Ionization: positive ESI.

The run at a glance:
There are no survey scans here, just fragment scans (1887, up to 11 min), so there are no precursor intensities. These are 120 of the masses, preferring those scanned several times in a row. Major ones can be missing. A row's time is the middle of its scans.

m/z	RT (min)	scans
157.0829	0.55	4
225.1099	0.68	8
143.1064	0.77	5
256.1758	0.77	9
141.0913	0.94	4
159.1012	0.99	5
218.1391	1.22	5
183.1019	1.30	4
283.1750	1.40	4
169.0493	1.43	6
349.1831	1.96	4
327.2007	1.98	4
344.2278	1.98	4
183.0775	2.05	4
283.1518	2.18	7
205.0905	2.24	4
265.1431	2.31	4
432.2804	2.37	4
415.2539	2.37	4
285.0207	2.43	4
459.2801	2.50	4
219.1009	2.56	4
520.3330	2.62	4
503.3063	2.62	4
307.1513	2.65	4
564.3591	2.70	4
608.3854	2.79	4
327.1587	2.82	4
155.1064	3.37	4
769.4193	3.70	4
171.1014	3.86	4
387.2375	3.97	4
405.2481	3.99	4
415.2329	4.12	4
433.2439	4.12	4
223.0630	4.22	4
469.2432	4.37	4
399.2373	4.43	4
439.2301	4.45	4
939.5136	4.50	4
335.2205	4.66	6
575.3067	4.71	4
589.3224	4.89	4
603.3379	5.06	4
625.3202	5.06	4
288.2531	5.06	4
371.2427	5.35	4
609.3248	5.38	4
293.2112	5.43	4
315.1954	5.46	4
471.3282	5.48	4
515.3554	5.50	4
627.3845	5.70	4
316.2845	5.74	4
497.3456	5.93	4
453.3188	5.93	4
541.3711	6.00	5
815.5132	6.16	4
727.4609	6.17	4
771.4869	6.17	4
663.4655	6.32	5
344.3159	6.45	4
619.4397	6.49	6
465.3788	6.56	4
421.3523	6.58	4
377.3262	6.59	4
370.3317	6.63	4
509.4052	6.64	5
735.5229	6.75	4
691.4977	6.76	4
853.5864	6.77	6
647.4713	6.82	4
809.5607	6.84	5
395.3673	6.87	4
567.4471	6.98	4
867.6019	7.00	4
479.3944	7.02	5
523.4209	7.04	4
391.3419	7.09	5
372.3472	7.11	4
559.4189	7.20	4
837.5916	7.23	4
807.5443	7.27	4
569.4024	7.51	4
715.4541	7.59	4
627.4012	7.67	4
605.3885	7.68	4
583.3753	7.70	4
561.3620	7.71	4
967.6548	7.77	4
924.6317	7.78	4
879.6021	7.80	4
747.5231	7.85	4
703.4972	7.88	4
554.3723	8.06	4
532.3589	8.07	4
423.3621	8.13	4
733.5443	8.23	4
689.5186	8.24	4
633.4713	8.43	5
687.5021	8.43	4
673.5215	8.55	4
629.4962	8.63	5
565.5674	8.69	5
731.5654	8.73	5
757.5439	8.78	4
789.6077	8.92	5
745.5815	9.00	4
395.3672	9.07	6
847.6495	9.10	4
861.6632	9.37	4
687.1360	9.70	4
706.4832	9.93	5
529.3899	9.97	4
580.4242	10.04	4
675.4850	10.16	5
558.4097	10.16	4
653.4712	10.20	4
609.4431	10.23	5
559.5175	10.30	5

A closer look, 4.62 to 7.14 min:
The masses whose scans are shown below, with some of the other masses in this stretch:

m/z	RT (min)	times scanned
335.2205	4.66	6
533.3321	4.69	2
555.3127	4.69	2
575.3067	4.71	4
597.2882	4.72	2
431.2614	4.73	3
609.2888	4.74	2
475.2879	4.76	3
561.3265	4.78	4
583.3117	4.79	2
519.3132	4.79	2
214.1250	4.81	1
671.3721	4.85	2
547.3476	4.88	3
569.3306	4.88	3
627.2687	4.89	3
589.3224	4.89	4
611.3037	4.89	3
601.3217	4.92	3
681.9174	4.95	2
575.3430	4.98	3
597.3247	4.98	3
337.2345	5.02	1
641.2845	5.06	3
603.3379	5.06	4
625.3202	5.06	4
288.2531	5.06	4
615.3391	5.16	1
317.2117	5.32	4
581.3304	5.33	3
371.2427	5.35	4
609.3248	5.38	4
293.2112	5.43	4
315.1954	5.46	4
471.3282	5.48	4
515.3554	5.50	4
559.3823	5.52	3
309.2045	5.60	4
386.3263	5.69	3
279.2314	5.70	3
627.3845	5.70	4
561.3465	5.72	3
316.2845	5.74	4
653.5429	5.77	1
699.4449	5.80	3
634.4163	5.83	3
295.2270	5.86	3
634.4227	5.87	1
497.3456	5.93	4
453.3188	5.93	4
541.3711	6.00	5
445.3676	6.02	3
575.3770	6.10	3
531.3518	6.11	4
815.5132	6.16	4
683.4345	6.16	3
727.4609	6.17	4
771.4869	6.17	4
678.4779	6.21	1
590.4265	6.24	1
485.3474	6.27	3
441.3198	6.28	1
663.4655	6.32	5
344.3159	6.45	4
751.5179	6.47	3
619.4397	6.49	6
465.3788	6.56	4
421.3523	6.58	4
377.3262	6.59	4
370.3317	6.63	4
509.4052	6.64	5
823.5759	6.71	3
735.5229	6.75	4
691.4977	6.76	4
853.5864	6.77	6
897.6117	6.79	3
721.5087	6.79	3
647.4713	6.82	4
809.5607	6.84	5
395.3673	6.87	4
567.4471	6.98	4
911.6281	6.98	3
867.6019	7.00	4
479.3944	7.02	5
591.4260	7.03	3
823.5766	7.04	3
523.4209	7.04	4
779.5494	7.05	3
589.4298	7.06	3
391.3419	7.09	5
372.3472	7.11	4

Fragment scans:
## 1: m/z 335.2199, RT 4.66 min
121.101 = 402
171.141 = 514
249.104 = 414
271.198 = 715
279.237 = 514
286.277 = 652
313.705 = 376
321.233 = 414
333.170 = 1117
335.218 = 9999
Best ion formula, uncertain: C18H32NaO4+. This scan alone may not settle the call.

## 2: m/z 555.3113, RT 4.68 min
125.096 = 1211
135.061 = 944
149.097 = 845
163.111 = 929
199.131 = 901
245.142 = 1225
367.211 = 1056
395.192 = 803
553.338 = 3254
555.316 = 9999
Best ion formula, uncertain: C27H48NaO10+. Another ion of the same compound would help confirm this.

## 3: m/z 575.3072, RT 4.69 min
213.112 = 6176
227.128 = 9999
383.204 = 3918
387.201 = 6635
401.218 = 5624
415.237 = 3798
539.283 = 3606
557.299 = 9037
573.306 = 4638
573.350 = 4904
Best ion formula, uncertain: C28H47O12+. This scan alone may not settle the call.

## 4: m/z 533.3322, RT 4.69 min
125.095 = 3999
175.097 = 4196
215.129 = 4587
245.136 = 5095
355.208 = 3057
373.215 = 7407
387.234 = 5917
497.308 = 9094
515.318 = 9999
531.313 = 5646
Best ion formula, uncertain: C27H49O10+. This scan alone may not settle the call.

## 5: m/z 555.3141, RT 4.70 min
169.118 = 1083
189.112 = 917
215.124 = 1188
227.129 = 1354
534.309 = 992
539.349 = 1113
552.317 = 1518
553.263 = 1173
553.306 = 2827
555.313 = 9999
Best ion formula, uncertain: C27H48NaO10+. Another ion of the same compound would help confirm this.

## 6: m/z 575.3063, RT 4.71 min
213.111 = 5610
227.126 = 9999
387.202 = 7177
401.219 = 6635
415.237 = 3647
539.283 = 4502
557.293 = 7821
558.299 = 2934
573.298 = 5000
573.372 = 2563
Best ion formula, uncertain: C28H47O12+. This scan alone may not settle the call.

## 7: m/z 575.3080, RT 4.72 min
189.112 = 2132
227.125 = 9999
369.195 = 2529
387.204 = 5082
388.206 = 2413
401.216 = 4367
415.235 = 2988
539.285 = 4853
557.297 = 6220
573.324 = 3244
Best ion formula, uncertain: C28H47O12+. This scan alone may not settle the call.

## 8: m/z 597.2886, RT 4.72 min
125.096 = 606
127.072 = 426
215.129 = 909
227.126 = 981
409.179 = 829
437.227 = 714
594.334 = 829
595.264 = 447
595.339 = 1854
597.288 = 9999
Best ion formula, uncertain: C28H46NaO12+. This scan alone may not settle the call.

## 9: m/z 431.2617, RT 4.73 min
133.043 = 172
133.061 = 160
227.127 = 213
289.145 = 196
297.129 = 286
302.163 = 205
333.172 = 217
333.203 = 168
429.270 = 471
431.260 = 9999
Best ion formula, uncertain: C20H40NaO8+. Another ion of the same compound would help confirm this.

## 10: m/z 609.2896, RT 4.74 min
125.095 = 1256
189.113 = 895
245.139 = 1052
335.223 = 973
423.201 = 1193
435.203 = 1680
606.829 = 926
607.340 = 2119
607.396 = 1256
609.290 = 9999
No confident match or formula.

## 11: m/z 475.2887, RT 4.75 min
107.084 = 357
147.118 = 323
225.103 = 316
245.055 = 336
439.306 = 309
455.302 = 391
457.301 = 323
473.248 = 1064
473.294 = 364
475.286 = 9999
Best ion formula, uncertain: C22H44NaO9+. Another ion of the same compound would help confirm this.

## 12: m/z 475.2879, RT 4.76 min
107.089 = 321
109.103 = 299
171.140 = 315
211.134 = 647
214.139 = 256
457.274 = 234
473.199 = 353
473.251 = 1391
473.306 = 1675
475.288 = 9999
Best ion formula, uncertain: C28H40FO5+. This scan alone may not settle the call.

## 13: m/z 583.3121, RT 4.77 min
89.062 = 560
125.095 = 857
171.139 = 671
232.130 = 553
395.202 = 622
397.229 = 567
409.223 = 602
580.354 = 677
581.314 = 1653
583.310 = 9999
No confident match or formula.

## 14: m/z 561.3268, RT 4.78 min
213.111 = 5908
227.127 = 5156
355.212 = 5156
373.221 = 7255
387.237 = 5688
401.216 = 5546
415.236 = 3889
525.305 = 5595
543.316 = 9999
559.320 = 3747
Best ion formula, uncertain: C28H49O11+.
Fragment ions:
- 213.111 C11H17O4+
- 227.127 C12H19O4+
- 355.212 C19H31O6+
- 373.221 C19H33O7+
- 387.237 C20H35O7+
- 401.216 C20H33O8+
- 525.305 C28H45O9+ loss of 2 H2O
- 543.316 C28H47O10+ loss of H2O

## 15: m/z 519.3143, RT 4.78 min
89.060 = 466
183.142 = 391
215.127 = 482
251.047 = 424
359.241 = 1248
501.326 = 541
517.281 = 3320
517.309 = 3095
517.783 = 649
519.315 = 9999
Best ion formula, uncertain: C24H48NaO10+. Another ion of the same compound would help confirm this.

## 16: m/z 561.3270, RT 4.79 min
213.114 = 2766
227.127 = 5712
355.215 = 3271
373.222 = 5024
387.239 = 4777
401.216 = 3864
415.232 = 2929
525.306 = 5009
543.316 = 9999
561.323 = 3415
Best ion formula, uncertain: C28H49O11+.
Fragment ions:
- 227.127 C12H19O4+
- 373.222 C19H33O7+
- 387.239 C20H35O7+
- 401.216 C20H33O8+
- 415.232 C21H35O8+
- 525.306 C28H45O9+ loss of 2 H2O
- 543.316 C28H47O10+ loss of H2O
- 561.323 C28H49O11+ precursor

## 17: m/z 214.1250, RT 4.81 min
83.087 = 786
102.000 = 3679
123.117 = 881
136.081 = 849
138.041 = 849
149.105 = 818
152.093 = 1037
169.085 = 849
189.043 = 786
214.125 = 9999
By mass alone: 123.117 C9H15+.

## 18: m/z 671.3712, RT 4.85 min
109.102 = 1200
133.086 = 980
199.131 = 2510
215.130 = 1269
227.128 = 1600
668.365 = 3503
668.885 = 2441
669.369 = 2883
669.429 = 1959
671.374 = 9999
By mass alone: 133.086 C6H13O3+, 109.102 C8H13+. Commonly read as 133.086 (polyethylene glycol unit), though other structures fit.

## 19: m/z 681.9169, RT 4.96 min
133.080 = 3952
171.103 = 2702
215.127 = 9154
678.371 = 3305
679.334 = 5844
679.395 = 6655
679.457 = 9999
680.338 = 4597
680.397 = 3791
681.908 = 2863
No confident match or formula.

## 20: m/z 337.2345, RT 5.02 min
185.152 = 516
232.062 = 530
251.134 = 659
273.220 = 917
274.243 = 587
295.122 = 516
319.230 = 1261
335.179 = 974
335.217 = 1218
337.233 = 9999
The ion is C18H34NaO4+. This scan alone may not settle the call.

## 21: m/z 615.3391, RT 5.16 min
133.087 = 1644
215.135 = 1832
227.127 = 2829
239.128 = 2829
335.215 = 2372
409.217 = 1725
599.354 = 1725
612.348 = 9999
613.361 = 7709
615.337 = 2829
Unknown.

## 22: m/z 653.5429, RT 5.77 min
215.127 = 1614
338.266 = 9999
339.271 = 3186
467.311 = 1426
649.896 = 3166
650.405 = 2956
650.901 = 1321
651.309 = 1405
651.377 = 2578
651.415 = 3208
The ion is C36H74N2NaO6+. Another ion of the same compound would help confirm this.

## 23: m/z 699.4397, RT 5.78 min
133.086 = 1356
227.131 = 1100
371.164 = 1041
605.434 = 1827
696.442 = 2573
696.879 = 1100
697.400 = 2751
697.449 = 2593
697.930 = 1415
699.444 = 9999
By mass alone: 133.086 C6H13O3+. Commonly read as 133.086 (polyethylene glycol unit), though other structures fit.

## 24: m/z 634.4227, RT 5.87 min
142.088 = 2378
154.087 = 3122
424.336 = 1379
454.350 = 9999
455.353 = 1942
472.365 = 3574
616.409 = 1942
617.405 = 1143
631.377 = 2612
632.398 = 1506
By mass alone: 154.087 C8H12NO2+.

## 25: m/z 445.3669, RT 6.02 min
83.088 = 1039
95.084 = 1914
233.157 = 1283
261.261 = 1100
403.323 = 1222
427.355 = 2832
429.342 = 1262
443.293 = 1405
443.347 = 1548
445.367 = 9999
Best ion formula, uncertain: C29H49O3+.

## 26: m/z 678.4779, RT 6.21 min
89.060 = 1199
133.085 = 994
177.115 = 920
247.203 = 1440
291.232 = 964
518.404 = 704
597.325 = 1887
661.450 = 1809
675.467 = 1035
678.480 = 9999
Best ion formula, uncertain: C35H68NO11+.

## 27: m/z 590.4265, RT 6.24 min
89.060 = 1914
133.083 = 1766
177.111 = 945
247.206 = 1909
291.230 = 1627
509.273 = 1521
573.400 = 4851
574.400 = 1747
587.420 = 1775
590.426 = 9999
Likely CCCCCCCCCc1ccc(OCCOCCOCCOCCOCCOCCOCCOCCO)cc1 (C31H56O9, [M+NH4]+). Class: Phenol ethers.
Fragment ions:
- 247.206 C17H27O+
- 573.400 C31H57O9+ loss of NH3
Structure candidates for C31H56O9 [M+NH4]+, most likely first:
- CCCCCCCCCc1ccc(OCCOCCOCCOCCOCCOCCOCCOCCO)cc1: 0.71
- none of these: 0.29

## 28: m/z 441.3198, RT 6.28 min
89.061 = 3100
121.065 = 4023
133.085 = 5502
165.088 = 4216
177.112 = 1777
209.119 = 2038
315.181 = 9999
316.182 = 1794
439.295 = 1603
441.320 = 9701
Best ion formula, uncertain: C25H45O6+. Class: Phenol ethers.
Fragment ions:
- 121.065 C8H9O+
- 315.181 C16H27O6+
- 441.320 C25H45O6+ precursor
Structure candidates for C25H44O6 [M+H]+, most likely first:
- CCCCCCCCCc1ccc(OCCOCCOCCOCCOCCO)cc1: 0.38
- CCCCCCCCCOCCOCCOCCOCCOCCOc1ccccc1: 0.06
- none of these: 0.56

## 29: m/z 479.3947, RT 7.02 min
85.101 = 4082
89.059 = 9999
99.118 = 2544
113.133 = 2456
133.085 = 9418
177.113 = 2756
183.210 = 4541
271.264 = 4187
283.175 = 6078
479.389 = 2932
Ion C26H55O7+, likely [M+H]+ of C26H54O7; structure open. This scan alone may not settle the call.
Fragment ions:
- 85.101 C6H13+
- 99.118 C7H15+
- 113.133 C8H17+
- 183.210 C13H27+
- 283.175 C12H27O7+
- 479.389 C26H55O7+ precursor
Structure candidates for C26H54O7 [M+H]+, most likely first:
- 3,6,9,12,15,18-Hexaoxadotriacontan-1-ol, CCCCCCCCCCCCCCOCCOCCOCCOCCOCCOCCO: 0.28
- CCCCCCCCCCOCCOCCOCCOCCOCCOCCCCCCO: 0.03
- none of these: 0.69

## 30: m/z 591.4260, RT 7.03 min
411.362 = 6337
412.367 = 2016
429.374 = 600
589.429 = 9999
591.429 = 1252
Ion C35H59O7+, likely [M+H]+ of C35H58O7; structure open.

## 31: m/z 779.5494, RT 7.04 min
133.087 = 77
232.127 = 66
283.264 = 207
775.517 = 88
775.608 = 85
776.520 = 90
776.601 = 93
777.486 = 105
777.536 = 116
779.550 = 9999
Best ion formula, uncertain: C39H80NaO13+. Another ion of the same compound would help confirm this.

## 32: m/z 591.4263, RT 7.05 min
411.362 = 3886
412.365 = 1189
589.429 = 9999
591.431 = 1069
Ion C35H59O7+, likely [M+H]+ of C35H58O7; structure open. Some main peaks are unassigned, so the spectrum may be mixed.

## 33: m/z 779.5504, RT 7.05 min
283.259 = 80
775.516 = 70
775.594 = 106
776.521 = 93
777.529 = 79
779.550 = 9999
Best ion formula, uncertain: C39H80NaO13+. Another ion of the same compound would help confirm this.

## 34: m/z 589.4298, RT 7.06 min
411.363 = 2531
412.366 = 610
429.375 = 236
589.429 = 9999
The ion is C30H62NaO9+. Another ion of the same compound would help confirm this.

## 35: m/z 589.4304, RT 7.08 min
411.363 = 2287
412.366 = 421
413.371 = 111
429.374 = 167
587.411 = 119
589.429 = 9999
Best ion formula, uncertain: C30H62NaO9+. Another ion of the same compound would help confirm this.

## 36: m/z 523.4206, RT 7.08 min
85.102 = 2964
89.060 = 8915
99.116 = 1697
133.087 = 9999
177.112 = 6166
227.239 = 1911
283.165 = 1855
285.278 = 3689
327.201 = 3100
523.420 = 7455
Best ion formula, uncertain: C28H59O8+. This scan alone may not settle the call.
Fragment ions:
- 85.102 C6H13+
- 99.116 C7H15+
- 285.278 C18H37O2+
- 327.201 C14H31O8+
- 523.420 C28H59O8+ precursor
Structure candidates for C28H58O8 [M+H]+, most likely first:
- CCCCCCCCCCCCCCOCCOCCOCCOCCOCCOCCOCCO: 0.31
- CCCCCCCCOCCOCCOCCOCCOCCOCCOCCOCCCCCC: 0.03
- CC(C)(C)OCCCCCCCCCCCCOCCOCCOCCOCCOCCOCCO: 0.03
- none of these: 0.63

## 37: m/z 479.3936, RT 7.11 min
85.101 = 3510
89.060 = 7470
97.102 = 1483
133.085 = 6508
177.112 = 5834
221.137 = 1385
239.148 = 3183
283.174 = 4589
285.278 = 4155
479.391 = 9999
Formula candidates: C26H55O7+ 0.70. The first would be C26H54O7 as [M+H]+. Assuming C26H55O7+: fragments: 285.278 C18H37O2+, 283.174 C12H27O7+, 239.148 C10H23O6+, 85.101 C6H13+.

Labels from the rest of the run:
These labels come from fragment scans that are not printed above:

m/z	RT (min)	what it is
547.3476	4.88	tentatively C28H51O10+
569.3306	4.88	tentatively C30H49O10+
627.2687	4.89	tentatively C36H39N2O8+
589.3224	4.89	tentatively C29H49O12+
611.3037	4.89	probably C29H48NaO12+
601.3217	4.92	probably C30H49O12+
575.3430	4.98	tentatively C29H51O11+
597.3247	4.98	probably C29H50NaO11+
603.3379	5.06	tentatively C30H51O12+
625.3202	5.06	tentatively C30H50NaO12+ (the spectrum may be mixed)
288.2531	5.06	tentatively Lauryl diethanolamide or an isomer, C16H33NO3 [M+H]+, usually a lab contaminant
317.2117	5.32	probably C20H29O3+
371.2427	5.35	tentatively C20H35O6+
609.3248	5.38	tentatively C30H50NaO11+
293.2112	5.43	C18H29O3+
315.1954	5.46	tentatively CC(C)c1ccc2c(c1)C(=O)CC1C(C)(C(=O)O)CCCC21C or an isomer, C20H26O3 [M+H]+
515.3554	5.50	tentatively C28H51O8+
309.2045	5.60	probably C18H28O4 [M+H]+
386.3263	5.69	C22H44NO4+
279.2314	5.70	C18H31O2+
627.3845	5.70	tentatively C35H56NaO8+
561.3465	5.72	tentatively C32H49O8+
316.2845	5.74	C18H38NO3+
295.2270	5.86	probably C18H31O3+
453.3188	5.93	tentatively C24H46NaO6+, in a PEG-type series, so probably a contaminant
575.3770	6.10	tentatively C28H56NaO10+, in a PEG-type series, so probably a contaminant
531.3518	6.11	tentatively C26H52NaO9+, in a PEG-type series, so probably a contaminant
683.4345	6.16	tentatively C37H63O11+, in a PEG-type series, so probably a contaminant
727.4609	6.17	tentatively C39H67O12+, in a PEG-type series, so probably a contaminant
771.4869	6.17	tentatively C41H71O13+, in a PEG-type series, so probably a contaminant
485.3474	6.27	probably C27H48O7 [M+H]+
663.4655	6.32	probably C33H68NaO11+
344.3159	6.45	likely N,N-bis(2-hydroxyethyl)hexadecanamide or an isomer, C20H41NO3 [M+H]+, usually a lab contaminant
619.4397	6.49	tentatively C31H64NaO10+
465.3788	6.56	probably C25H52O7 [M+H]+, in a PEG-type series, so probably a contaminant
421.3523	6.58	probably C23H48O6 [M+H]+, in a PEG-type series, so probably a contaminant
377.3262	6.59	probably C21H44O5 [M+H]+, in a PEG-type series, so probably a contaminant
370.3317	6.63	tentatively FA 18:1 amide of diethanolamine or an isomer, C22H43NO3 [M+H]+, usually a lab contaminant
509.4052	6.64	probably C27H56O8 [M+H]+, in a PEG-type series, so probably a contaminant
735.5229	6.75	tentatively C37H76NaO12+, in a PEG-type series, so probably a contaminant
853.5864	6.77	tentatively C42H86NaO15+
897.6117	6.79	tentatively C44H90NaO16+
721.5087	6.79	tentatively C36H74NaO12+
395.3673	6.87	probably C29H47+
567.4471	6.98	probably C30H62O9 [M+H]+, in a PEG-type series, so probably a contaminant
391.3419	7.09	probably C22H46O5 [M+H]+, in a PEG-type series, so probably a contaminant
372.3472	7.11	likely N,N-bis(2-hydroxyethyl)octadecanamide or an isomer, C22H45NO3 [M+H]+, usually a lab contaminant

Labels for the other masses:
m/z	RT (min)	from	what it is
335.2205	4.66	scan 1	tentatively C18H32NaO4+
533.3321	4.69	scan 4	tentatively C27H49O10+
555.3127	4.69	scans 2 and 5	tentatively C27H48NaO10+
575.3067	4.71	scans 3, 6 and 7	tentatively C28H47O12+
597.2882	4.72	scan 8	tentatively C28H46NaO12+
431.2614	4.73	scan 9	tentatively C20H40NaO8+
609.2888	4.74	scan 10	unknown
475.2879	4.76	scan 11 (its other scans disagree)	tentatively C22H44NaO9+
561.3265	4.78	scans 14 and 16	tentatively C28H49O11+
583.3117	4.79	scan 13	unknown
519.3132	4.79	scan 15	tentatively C24H48NaO10+
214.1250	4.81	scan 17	unknown
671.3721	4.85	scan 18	unknown
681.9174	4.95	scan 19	unknown
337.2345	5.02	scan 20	probably C18H34NaO4+
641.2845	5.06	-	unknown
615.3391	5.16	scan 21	unknown
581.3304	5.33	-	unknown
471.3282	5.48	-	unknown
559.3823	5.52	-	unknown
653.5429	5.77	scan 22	probably C36H74N2NaO6+
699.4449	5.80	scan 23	unknown
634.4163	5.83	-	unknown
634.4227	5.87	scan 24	unknown
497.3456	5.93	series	probably an ethoxylated polymer, one of a series with steps of C2H4O
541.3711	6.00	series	probably an ethoxylated polymer, one of a series with steps of C2H4O
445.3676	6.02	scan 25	tentatively C29H49O3+
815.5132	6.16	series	probably an ethoxylated polymer, one of a series with steps of C2H4O
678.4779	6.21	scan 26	tentatively C35H68NO11+
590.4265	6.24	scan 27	likely CCCCCCCCCc1ccc(OCCOCCOCCOCCOCCOCCOCCOCCO)cc1, C31H56O9 [M+NH4]+, usually a lab contaminant
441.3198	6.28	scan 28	tentatively C25H45O6+
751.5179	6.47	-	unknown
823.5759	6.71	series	probably an ethoxylated polymer, one of a series with steps of C2H4O
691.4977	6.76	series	probably an ethoxylated polymer, one of a series with steps of C2H4O
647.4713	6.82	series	probably an ethoxylated polymer, one of a series with steps of C2H4O
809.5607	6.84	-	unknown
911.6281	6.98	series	probably an ethoxylated polymer, one of a series with steps of C2H4O
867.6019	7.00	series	probably an ethoxylated polymer, one of a series with steps of C2H4O
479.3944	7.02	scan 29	probably C26H54O7 [M+H]+, in a PEG-type series, so probably a contaminant
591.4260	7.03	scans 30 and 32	probably C35H58O7 [M+H]+
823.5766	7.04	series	probably an ethoxylated polymer, one of a series with steps of C2H4O
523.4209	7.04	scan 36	tentatively C28H59O8+, in a PEG-type series, so probably a contaminant
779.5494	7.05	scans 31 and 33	tentatively C39H80NaO13+, in a PEG-type series, so probably a contaminant
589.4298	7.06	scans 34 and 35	probably C30H62NaO9+